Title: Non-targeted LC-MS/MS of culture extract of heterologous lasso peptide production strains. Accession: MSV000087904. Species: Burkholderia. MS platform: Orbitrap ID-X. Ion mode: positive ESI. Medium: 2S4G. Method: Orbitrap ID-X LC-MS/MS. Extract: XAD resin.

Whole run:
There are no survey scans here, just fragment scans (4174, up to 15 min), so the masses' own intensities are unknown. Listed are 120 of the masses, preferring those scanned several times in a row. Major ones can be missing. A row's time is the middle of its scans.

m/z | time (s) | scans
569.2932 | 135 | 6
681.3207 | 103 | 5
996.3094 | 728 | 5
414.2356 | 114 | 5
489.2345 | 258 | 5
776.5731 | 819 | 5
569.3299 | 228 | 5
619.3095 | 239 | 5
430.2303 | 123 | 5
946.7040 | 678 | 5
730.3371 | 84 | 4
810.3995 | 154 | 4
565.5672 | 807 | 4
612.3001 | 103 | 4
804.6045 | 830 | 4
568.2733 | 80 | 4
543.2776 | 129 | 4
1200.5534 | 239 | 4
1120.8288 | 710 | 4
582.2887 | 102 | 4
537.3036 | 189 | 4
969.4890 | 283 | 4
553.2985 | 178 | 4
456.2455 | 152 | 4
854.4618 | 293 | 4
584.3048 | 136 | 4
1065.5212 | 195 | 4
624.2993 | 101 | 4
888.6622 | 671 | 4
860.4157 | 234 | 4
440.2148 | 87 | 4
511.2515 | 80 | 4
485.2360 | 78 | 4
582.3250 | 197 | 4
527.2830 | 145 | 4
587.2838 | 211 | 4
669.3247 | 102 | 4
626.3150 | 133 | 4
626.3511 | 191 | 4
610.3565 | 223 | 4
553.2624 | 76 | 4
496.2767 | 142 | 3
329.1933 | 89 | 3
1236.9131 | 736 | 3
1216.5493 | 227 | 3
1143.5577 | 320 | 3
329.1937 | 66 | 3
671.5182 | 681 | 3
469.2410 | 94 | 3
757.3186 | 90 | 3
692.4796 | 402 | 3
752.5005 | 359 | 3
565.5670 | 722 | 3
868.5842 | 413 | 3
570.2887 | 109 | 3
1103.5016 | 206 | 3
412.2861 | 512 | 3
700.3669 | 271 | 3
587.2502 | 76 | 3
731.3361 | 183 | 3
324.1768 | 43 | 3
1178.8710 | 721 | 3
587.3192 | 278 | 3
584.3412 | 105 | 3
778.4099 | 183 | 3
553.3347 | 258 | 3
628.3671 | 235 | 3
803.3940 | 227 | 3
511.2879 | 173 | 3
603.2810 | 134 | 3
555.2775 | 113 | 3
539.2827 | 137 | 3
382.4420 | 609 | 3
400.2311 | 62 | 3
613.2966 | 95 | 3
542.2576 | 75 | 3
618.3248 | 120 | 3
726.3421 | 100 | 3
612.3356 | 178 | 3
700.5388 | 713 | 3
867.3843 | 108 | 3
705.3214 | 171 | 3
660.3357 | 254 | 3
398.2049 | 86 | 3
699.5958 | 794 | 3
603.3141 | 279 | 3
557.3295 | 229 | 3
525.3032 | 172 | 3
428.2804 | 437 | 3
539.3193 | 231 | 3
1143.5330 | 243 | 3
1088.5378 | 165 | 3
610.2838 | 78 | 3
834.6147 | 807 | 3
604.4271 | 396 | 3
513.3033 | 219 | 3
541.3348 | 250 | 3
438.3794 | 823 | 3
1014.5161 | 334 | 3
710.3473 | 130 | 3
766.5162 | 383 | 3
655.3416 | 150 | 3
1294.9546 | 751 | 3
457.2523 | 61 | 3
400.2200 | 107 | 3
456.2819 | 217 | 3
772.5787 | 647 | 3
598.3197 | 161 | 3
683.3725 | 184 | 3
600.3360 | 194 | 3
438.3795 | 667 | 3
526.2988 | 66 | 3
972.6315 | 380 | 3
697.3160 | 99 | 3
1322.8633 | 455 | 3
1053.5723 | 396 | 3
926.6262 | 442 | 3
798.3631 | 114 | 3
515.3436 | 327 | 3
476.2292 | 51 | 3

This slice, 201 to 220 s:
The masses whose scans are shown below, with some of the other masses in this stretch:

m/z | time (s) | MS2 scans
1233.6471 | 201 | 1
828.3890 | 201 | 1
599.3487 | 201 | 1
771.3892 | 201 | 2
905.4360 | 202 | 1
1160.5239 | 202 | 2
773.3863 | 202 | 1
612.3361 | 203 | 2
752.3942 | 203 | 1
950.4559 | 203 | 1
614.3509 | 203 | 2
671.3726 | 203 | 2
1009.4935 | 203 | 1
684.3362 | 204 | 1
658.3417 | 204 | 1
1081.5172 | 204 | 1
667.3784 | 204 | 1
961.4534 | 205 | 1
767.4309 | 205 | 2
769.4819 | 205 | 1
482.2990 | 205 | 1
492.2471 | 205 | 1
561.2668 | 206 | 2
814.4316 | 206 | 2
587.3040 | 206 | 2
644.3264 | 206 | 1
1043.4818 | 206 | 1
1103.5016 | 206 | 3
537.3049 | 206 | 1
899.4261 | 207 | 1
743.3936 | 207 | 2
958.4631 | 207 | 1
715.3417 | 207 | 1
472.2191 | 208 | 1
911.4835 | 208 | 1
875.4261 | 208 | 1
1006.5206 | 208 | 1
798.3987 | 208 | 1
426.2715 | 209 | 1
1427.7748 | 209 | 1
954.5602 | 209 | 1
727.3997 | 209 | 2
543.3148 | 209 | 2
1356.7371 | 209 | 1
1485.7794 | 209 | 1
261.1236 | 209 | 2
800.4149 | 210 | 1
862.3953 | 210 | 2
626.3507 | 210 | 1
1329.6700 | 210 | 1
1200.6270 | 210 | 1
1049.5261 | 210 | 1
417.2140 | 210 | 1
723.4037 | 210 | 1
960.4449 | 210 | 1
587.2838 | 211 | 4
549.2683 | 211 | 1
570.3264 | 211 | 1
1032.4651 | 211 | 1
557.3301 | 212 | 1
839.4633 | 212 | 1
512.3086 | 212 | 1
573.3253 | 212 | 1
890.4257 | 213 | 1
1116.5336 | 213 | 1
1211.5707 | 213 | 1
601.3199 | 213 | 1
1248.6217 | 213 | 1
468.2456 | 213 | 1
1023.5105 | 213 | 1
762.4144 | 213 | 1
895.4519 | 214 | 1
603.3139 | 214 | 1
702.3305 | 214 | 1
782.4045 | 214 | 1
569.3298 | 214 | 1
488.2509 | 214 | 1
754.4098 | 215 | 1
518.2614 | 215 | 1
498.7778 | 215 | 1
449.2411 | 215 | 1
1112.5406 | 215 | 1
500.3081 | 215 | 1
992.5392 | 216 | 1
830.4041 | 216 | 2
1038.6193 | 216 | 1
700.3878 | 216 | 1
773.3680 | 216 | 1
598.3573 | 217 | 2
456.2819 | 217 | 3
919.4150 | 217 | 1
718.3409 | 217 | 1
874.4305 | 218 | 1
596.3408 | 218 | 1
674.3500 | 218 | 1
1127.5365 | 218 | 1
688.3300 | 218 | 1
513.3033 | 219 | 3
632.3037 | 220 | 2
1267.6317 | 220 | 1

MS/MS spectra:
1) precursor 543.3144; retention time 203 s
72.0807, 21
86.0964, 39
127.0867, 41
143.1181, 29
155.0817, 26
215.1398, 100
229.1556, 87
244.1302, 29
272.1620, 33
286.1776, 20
Tentative composition C24H43N6O8+. Another ion of the same compound would help confirm this. Estimated probability 0.78.
Assigned peaks: 72.0807 C4H10N+; 86.0964 C5H12N+; 143.1181 C7H15N2O+; 215.1398 C10H19N2O3+; 229.1556 C11H21N2O3+; 244.1302 C10H18N3O4+

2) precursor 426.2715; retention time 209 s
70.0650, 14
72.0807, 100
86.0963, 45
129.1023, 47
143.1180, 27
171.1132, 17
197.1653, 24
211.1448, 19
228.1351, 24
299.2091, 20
Likely formula C20H35N5O5 ([M+H]+, ion C20H36N5O5+). Estimated probability 0.97.
Assigned peaks: 70.0650 C4H8N+; 72.0807 C4H10N+; 86.0963 C5H12N+; 129.1023 C6H13N2O+; 143.1180 C7H15N2O+; 171.1132 C8H15N2O2+; 197.1653 C11H21N2O+; 211.1448 C11H19N2O2+; 228.1351 C10H18N3O3+

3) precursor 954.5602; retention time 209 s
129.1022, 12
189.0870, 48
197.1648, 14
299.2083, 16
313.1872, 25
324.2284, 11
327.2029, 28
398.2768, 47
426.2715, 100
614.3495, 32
Fragments with one fitting formula: 129.1022 C6H13N2O+.

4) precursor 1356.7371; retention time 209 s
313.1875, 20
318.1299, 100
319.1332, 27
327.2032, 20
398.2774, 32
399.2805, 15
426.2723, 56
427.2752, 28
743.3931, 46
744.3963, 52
Unassigned.

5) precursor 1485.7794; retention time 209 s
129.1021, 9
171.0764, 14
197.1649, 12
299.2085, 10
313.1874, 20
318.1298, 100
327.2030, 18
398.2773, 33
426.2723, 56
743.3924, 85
The ion at 743.3924 would be the monomer if this is a proton-bound dimer. Fragments with one fitting formula: 171.0764 C7H11N2O3+, 129.1021 C6H13N2O+.

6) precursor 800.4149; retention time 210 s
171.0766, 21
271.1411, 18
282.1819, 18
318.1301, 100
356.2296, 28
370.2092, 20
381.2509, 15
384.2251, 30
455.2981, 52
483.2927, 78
Fragments with one fitting formula: 171.0766 C7H11N2O3+.

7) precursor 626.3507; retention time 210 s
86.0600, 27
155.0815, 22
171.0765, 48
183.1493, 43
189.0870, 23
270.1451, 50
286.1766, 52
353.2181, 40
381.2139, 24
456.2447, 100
Likely formula C28H47N7O9 ([M+H]+, ion C28H48N7O9+). Estimated probability 0.98.
Assigned peaks: 86.0600 C4H8NO+; 171.0765 C7H11N2O3+; 183.1493 C10H19N2O+; 189.0870 C7H13N2O4+; 270.1451 C12H20N3O4+; 381.2139 C18H29N4O5+; 456.2447 C20H34N5O7+

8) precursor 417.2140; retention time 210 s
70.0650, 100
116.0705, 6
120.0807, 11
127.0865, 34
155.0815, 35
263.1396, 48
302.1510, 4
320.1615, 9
Likely formula C21H28N4O5 ([M+H]+, ion C21H29N4O5+). Estimated probability 0.96. Likely class: Polypeptides.
Assigned peaks: 70.0650 C4H8N+; 116.0705 C5H10NO2+; 120.0807 C8H10N+; 263.1396 C14H19N2O3+; 302.1510 C16H20N3O3+; 320.1615 C16H22N3O4+
Candidates for C21H28N4O5 [M+H]+, with the chance of each: NCC(=O)N1CCCC1C(=O)NC(Cc1ccccc1)C(=O)N1CCCC1C(=O)O (in silico): 21%; none of these: 79%

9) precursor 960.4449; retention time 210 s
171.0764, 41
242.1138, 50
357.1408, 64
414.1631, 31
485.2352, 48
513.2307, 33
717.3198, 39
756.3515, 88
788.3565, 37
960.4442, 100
Fragments with one fitting formula: 171.0764 C7H11N2O3+.

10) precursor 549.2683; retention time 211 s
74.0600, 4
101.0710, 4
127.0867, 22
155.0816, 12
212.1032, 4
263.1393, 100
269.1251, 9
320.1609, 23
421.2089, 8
Likely formula C25H36N6O8 ([M+H]+, ion C25H37N6O8+). Estimated probability 0.99. Likely class: Polypeptides.
Assigned peaks: 74.0600 C3H8NO+; 101.0710 C4H9N2O+; 212.1032 C9H14N3O3+; 263.1393 C14H19N2O3+; 269.1251 C11H17N4O4+; 320.1609 C16H22N3O4+; 421.2089 C20H29N4O6+

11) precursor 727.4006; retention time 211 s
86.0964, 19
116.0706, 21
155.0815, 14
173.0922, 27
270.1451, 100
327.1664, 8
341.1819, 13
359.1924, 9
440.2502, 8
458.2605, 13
Fragments with one fitting formula: 173.0922 C7H13N2O3+, 116.0706 C5H10NO2+, 86.0964 C5H12N+. Often a marker: 86.0964 (leucine or isoleucine immonium); isomers are possible.

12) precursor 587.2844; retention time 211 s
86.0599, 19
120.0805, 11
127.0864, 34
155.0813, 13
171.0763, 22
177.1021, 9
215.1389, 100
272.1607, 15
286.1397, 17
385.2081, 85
Fragments with one fitting formula: 171.0763 C7H11N2O3+, 120.0805 C8H10N+, 86.0599 C4H8NO+.

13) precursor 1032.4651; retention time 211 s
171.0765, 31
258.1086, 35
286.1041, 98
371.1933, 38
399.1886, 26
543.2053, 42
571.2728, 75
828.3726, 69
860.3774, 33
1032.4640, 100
Fragments with one fitting formula: 171.0765 C7H11N2O3+.

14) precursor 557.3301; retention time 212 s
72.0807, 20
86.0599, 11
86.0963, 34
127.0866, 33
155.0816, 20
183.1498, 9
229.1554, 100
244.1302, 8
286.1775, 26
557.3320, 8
Likely formula C25H44N6O8 ([M+H]+, ion C25H45N6O8+). Estimated probability 0.95.
Assigned peaks: 72.0807 C4H10N+; 86.0599 C4H8NO+; 86.0963 C5H12N+; 183.1498 C10H19N2O+; 229.1554 C11H21N2O3+; 244.1302 C10H18N3O4+; 557.3320 C25H45N6O8+ precursor

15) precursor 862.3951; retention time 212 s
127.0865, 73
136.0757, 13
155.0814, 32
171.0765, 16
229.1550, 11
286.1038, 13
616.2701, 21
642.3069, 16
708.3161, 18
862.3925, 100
Fragments with one fitting formula: 171.0765 C7H11N2O3+, 136.0757 C8H10NO+. Often a marker: 136.0757 (tyrosine immonium); isomers are possible.

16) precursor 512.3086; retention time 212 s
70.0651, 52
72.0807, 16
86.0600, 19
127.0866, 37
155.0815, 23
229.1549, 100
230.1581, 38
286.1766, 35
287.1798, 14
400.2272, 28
Likely formula C24H41N5O7 ([M+H]+, ion C24H42N5O7+). Estimated probability 0.97.
Assigned peaks: 70.0651 C4H8N+; 72.0807 C4H10N+; 86.0600 C4H8NO+; 229.1549 C11H21N2O3+; 286.1766 C13H24N3O4+

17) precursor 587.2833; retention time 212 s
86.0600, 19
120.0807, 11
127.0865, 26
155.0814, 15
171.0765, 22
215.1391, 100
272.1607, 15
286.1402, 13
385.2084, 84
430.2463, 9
Fragments with one fitting formula: 171.0765 C7H11N2O3+, 120.0807 C8H10N+, 86.0600 C4H8NO+.

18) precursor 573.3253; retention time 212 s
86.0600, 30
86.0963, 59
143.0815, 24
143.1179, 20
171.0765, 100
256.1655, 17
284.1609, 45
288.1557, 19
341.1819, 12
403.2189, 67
Likely formula C25H44N6O9 ([M+H]+, ion C25H45N6O9+). Estimated probability 0.97.
Assigned peaks: 86.0600 C4H8NO+; 86.0963 C5H12N+; 143.0815 C6H11N2O2+; 143.1179 C7H15N2O+; 171.0765 C7H11N2O3+; 256.1655 C12H22N3O3+; 284.1609 C13H22N3O4+; 288.1557 C12H22N3O5+; 403.2189 C17H31N4O7+

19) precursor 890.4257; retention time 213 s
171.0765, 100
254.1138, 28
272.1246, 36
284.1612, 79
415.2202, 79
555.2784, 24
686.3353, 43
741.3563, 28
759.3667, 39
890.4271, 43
Likely formula C40H59N9O14 ([M+H]+, ion C40H60N9O14+). A better scan would help confirm this. Estimated probability 0.71.
Assigned peaks: 171.0765 C7H11N2O3+; 254.1138 C11H16N3O4+; 686.3353 C29H48N7O12+; 759.3667 C35H51N8O11+; 890.4271 C40H60N9O14+ precursor

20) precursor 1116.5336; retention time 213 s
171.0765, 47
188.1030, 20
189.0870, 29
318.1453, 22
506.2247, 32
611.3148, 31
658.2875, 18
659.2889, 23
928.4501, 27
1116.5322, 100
Fragments with one fitting formula: 171.0765 C7H11N2O3+.

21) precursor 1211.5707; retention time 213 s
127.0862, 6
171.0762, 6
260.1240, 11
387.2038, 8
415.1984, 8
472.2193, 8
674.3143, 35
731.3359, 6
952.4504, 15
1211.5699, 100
Fragments with one fitting formula: 171.0762 C7H11N2O3+.

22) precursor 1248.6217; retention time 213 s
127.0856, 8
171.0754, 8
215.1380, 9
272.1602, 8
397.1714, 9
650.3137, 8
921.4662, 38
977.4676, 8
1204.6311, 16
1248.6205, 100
Tentative composition C54H86N15O19+. Estimated probability 0.57.
Assigned peaks: 171.0754 C5H9N5O2+•; 272.1602 C12H22N3O4+; 1204.6311 C53H86N15O17+; 1248.6205 C54H86N15O19+ precursor

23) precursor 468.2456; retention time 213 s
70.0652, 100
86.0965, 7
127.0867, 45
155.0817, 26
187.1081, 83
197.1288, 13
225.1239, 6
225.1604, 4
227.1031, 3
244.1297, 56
Ion formula C21H34N5O7+; adduct and structure open. Estimated probability 0.99.
Assigned peaks: 70.0652 C4H8N+; 86.0965 C5H12N+; 187.1081 C8H15N2O3+; 197.1288 C10H17N2O2+; 225.1239 C11H17N2O3+; 244.1297 C10H18N3O4+

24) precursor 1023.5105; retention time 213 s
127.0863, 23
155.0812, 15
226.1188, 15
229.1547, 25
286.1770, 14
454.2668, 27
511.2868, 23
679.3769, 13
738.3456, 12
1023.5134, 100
Not annotated.

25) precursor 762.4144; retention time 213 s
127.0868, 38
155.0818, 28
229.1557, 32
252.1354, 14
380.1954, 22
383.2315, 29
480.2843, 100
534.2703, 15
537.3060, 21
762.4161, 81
Tentative composition C35H56N9O10+. Estimated probability 0.51.
Assigned peaks: 229.1557 C11H21N2O3+; 380.1954 C18H22N9O+; 534.2703 C28H40NO9+; 762.4161 C35H56N9O10+ precursor

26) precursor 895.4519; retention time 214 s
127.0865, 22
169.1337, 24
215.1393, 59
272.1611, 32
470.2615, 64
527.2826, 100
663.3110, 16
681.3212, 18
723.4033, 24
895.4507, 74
Fragments with one fitting formula: 169.1337 C9H17N2O+.

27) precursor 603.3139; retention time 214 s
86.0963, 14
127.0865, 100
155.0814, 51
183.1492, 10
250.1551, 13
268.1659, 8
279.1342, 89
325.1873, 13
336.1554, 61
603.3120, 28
Likely formula C29H42N6O8 ([M+H]+, ion C29H43N6O8+). Estimated probability 0.99. Likely class: Polypeptides.
Assigned peaks: 86.0963 C5H12N+; 183.1492 C10H19N2O+; 250.1551 C13H20N3O2+; 268.1659 C13H22N3O3+; 279.1342 C14H19N2O4+; 336.1554 C16H22N3O5+; 603.3120 C29H43N6O8+ precursor

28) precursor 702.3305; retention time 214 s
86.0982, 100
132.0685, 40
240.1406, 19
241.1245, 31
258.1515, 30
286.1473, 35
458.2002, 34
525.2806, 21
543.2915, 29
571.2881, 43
Likely formula C29H47N7O13 ([M+H]+, ion C29H48N7O13+). A better scan would help confirm this. Estimated probability 0.85.
Assigned peaks: 132.0685 C8H8N2+•

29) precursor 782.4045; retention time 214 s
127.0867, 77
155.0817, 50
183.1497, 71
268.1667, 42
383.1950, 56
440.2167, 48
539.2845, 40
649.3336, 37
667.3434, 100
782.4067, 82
Not annotated.

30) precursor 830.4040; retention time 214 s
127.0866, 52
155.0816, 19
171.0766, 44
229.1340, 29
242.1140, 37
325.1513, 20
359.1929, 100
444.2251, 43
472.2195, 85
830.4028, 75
Fragments with one fitting formula: 171.0766 C7H11N2O3+.

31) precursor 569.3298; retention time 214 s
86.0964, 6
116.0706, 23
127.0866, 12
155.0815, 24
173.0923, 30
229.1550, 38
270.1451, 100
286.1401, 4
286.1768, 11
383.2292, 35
Tentative composition C26H45N6O8+. A better scan would help confirm this. Estimated probability 0.77.
Assigned peaks: 86.0964 C5H12N+; 116.0706 C5H10NO2+; 173.0923 C7H13N2O3+; 229.1550 C11H21N2O3+; 270.1451 C12H20N3O4+; 286.1401 C12H20N3O5+; 286.1768 C13H24N3O4+; 383.2292 C18H31N4O5+

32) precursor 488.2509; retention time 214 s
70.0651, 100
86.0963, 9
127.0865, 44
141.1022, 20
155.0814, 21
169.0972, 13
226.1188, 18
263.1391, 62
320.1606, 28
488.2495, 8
Likely formula C24H33N5O6 ([M+H]+, ion C24H34N5O6+). Estimated probability 1.00.
Assigned peaks: 70.0651 C4H8N+; 86.0963 C5H12N+; 141.1022 C7H13N2O+; 169.0972 C8H13N2O2+; 226.1188 C10H16N3O3+; 263.1391 C14H19N2O3+; 320.1606 C16H22N3O4+; 488.2495 C24H34N5O6+ precursor
Candidates for C24H33N5O6 [M+H]+, with the chance of each: CC(NC(=O)C1CCCN1)C(=O)NCC(=O)N1CCCC1C(=O)NC(Cc1ccccc1)C(=O)O: 49%; none of these: 51%

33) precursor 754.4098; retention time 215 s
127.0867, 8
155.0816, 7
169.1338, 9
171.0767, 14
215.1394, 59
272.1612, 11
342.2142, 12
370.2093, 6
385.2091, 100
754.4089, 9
Tentative composition C33H56N9O11+. Another ion of the same compound would help confirm this. Estimated probability 0.60.
Assigned peaks: 169.1338 C9H17N2O+; 171.0767 C7H11N2O3+; 215.1394 C10H19N2O3+; 754.4089 C33H56N9O11+ precursor

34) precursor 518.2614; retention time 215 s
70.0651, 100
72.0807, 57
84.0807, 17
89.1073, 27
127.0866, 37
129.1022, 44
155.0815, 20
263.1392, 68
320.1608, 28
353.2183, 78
Likely formula C25H35N5O7 ([M+H]+, ion C25H36N5O7+). Estimated probability 0.85.
Assigned peaks: 70.0651 C4H8N+; 72.0807 C4H10N+; 84.0807 C5H10N+; 89.1073 C4H13N2+; 129.1022 C6H13N2O+; 263.1392 C14H19N2O3+; 320.1608 C16H22N3O4+; 353.2183 C17H29N4O4+
Candidates for C25H35N5O7 [M+H]+, with the chance of each: CC(O)C(NC(=O)C1CCCN1)C(=O)NCC(=O)N1CCCC1C(=O)NC(Cc1ccccc1)C(=O)O (in silico): 21%; none of these: 79%

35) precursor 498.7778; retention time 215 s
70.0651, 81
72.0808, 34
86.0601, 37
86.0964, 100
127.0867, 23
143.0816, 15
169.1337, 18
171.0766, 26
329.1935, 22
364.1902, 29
Fragments with one fitting formula: 171.0766 C7H11N2O3+, 169.1337 C9H17N2O+, 143.0816 C6H11N2O2+, 86.0964 C5H12N+, 86.0601 C4H8NO+, 72.0808 C4H10N+, 70.0651 C4H8N+. Often a marker: 86.0964 (leucine or isoleucine immonium), 70.0651 (proline immonium); isomers are possible.

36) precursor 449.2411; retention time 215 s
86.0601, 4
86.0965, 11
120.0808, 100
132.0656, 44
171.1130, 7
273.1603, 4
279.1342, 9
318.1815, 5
Likely formula C22H32N4O6 ([M+H]+, ion C22H33N4O6+). Estimated probability 1.00.
Assigned peaks: 86.0601 C4H8NO+; 86.0965 C5H12N+; 120.0808 C8H10N+; 132.0656 C5H10NO3+; 171.1130 C8H15N2O2+; 273.1603 C16H21N2O2+; 279.1342 C14H19N2O4+; 318.1815 C17H24N3O3+
Candidates for C22H32N4O6 [M+H]+, with the chance of each: CC(C)CC(N)C(=O)NCC(=O)NC(Cc1ccccc1)C(=O)N1CC(O)CC1C(=O)O (in silico): 17%; none of these: 83%

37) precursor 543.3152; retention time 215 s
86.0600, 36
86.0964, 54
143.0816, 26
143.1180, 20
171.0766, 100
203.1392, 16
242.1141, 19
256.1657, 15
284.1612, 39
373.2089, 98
Likely formula C24H42N6O8 ([M+H]+, ion C24H43N6O8+). Estimated probability 0.97.
Assigned peaks: 86.0600 C4H8NO+; 86.0964 C5H12N+; 143.0816 C6H11N2O2+; 143.1180 C7H15N2O+; 171.0766 C7H11N2O3+; 203.1392 C9H19N2O3+; 242.1141 C10H16N3O4+; 256.1657 C12H22N3O3+; 284.1612 C13H22N3O4+; 373.2089 C16H29N4O6+

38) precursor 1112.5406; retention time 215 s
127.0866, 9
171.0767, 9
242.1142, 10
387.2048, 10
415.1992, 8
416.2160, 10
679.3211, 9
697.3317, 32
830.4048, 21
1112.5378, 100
Fragments with one fitting formula: 171.0767 C7H11N2O3+.

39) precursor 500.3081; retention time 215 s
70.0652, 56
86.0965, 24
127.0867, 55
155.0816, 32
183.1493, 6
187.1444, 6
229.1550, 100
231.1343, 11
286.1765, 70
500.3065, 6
Likely formula C23H41N5O7 ([M+H]+, ion C23H42N5O7+). Estimated probability 1.00. Likely class: Polypeptides.
Assigned peaks: 70.0652 C4H8N+; 86.0965 C5H12N+; 183.1493 C10H19N2O+; 187.1444 C9H19N2O2+; 229.1550 C11H21N2O3+; 231.1343 C10H19N2O4+; 286.1765 C13H24N3O4+; 500.3065 C23H42N5O7+ precursor

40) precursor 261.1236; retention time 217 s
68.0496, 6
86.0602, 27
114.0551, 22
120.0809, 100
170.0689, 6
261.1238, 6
C14H16N2O3, [M+H]+: cyclo(Phe-4-Hyp) or an isomer (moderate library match). C1(O)CC2C(=O)NC(Cc3ccccc3)C(=O)N2C1 Could also be cyclo(-L-Phe-D-6-Hyp) (O=C1C(Cc2ccccc2)NC(=O)C2(O)CCCN12).
Assigned peaks: 114.0551 C5H8NO2+; 120.0809 C8H10N+; 261.1238 C14H17N2O3+ precursor

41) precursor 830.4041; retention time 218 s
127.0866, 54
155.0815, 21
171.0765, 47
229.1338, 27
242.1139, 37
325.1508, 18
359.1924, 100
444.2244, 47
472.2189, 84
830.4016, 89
Fragments with one fitting formula: 171.0765 C7H11N2O3+.

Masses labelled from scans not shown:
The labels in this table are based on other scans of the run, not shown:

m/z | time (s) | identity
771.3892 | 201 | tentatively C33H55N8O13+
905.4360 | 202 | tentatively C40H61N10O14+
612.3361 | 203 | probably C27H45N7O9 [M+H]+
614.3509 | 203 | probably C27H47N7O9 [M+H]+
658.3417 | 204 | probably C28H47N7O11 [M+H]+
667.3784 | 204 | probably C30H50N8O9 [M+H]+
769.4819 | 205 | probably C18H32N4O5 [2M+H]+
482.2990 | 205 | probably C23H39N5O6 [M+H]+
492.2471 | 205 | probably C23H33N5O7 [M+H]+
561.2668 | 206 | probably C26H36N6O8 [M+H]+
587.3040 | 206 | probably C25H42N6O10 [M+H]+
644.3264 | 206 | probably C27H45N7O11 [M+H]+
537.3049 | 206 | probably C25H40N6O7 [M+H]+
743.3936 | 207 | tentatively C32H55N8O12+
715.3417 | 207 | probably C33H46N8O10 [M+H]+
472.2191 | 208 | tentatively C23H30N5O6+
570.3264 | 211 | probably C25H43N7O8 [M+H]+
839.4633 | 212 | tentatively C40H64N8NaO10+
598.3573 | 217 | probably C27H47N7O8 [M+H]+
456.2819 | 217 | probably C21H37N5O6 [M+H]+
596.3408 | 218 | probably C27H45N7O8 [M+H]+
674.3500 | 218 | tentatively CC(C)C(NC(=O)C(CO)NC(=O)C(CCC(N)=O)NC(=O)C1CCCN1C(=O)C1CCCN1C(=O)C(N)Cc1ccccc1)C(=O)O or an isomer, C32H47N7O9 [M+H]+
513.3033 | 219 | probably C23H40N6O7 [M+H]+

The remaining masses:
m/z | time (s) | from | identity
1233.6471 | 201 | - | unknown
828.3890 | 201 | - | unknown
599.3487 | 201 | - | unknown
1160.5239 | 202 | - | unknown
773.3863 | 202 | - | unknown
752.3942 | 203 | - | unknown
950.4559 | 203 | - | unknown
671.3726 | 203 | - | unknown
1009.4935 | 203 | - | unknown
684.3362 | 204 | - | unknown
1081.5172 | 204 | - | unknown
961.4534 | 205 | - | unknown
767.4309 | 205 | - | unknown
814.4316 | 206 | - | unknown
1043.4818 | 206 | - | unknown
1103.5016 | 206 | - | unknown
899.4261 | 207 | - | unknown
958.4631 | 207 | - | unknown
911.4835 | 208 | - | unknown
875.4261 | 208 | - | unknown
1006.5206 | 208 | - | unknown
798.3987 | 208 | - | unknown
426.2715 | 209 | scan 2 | probably C20H35N5O5 [M+H]+
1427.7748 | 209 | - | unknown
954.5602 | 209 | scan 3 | unknown
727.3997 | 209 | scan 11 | unknown
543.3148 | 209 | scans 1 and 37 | probably C24H42N6O8 [M+H]+
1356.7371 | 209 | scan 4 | unknown
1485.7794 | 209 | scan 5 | unknown
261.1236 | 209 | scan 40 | tentatively cyclo(Phe-4-Hyp) or an isomer, C14H16N2O3 [M+H]+
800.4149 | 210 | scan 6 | unknown
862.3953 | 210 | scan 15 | unknown
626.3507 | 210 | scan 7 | probably C28H47N7O9 [M+H]+
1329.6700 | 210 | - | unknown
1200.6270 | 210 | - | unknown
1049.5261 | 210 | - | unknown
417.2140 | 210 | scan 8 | probably C21H28N4O5 [M+H]+
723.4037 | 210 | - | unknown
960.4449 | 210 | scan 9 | unknown
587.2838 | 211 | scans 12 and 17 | unknown
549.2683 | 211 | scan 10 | probably C25H36N6O8 [M+H]+
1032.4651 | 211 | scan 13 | unknown
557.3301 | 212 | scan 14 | probably C25H44N6O8 [M+H]+
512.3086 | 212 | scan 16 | probably C24H41N5O7 [M+H]+
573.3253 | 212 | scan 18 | probably C25H44N6O9 [M+H]+
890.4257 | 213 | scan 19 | probably C40H59N9O14 [M+H]+
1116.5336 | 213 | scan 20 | unknown
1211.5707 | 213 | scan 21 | unknown
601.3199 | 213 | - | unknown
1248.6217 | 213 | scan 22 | tentatively C54H86N15O19+
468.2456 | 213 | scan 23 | C21H34N5O7+
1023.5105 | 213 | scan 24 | unknown
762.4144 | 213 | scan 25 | tentatively C35H56N9O10+
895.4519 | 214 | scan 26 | unknown
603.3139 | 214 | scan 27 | probably C29H42N6O8 [M+H]+
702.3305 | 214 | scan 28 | probably C29H47N7O13 [M+H]+
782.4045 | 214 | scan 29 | unknown
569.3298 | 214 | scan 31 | tentatively C26H45N6O8+
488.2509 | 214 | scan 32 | probably C24H33N5O6 [M+H]+
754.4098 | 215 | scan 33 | tentatively C33H56N9O11+
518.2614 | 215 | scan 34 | probably C25H35N5O7 [M+H]+
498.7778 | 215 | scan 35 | unknown
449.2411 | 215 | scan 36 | probably C22H32N4O6 [M+H]+
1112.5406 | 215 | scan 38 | unknown
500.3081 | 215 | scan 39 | probably C23H41N5O7 [M+H]+
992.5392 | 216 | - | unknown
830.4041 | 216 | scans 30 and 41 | unknown
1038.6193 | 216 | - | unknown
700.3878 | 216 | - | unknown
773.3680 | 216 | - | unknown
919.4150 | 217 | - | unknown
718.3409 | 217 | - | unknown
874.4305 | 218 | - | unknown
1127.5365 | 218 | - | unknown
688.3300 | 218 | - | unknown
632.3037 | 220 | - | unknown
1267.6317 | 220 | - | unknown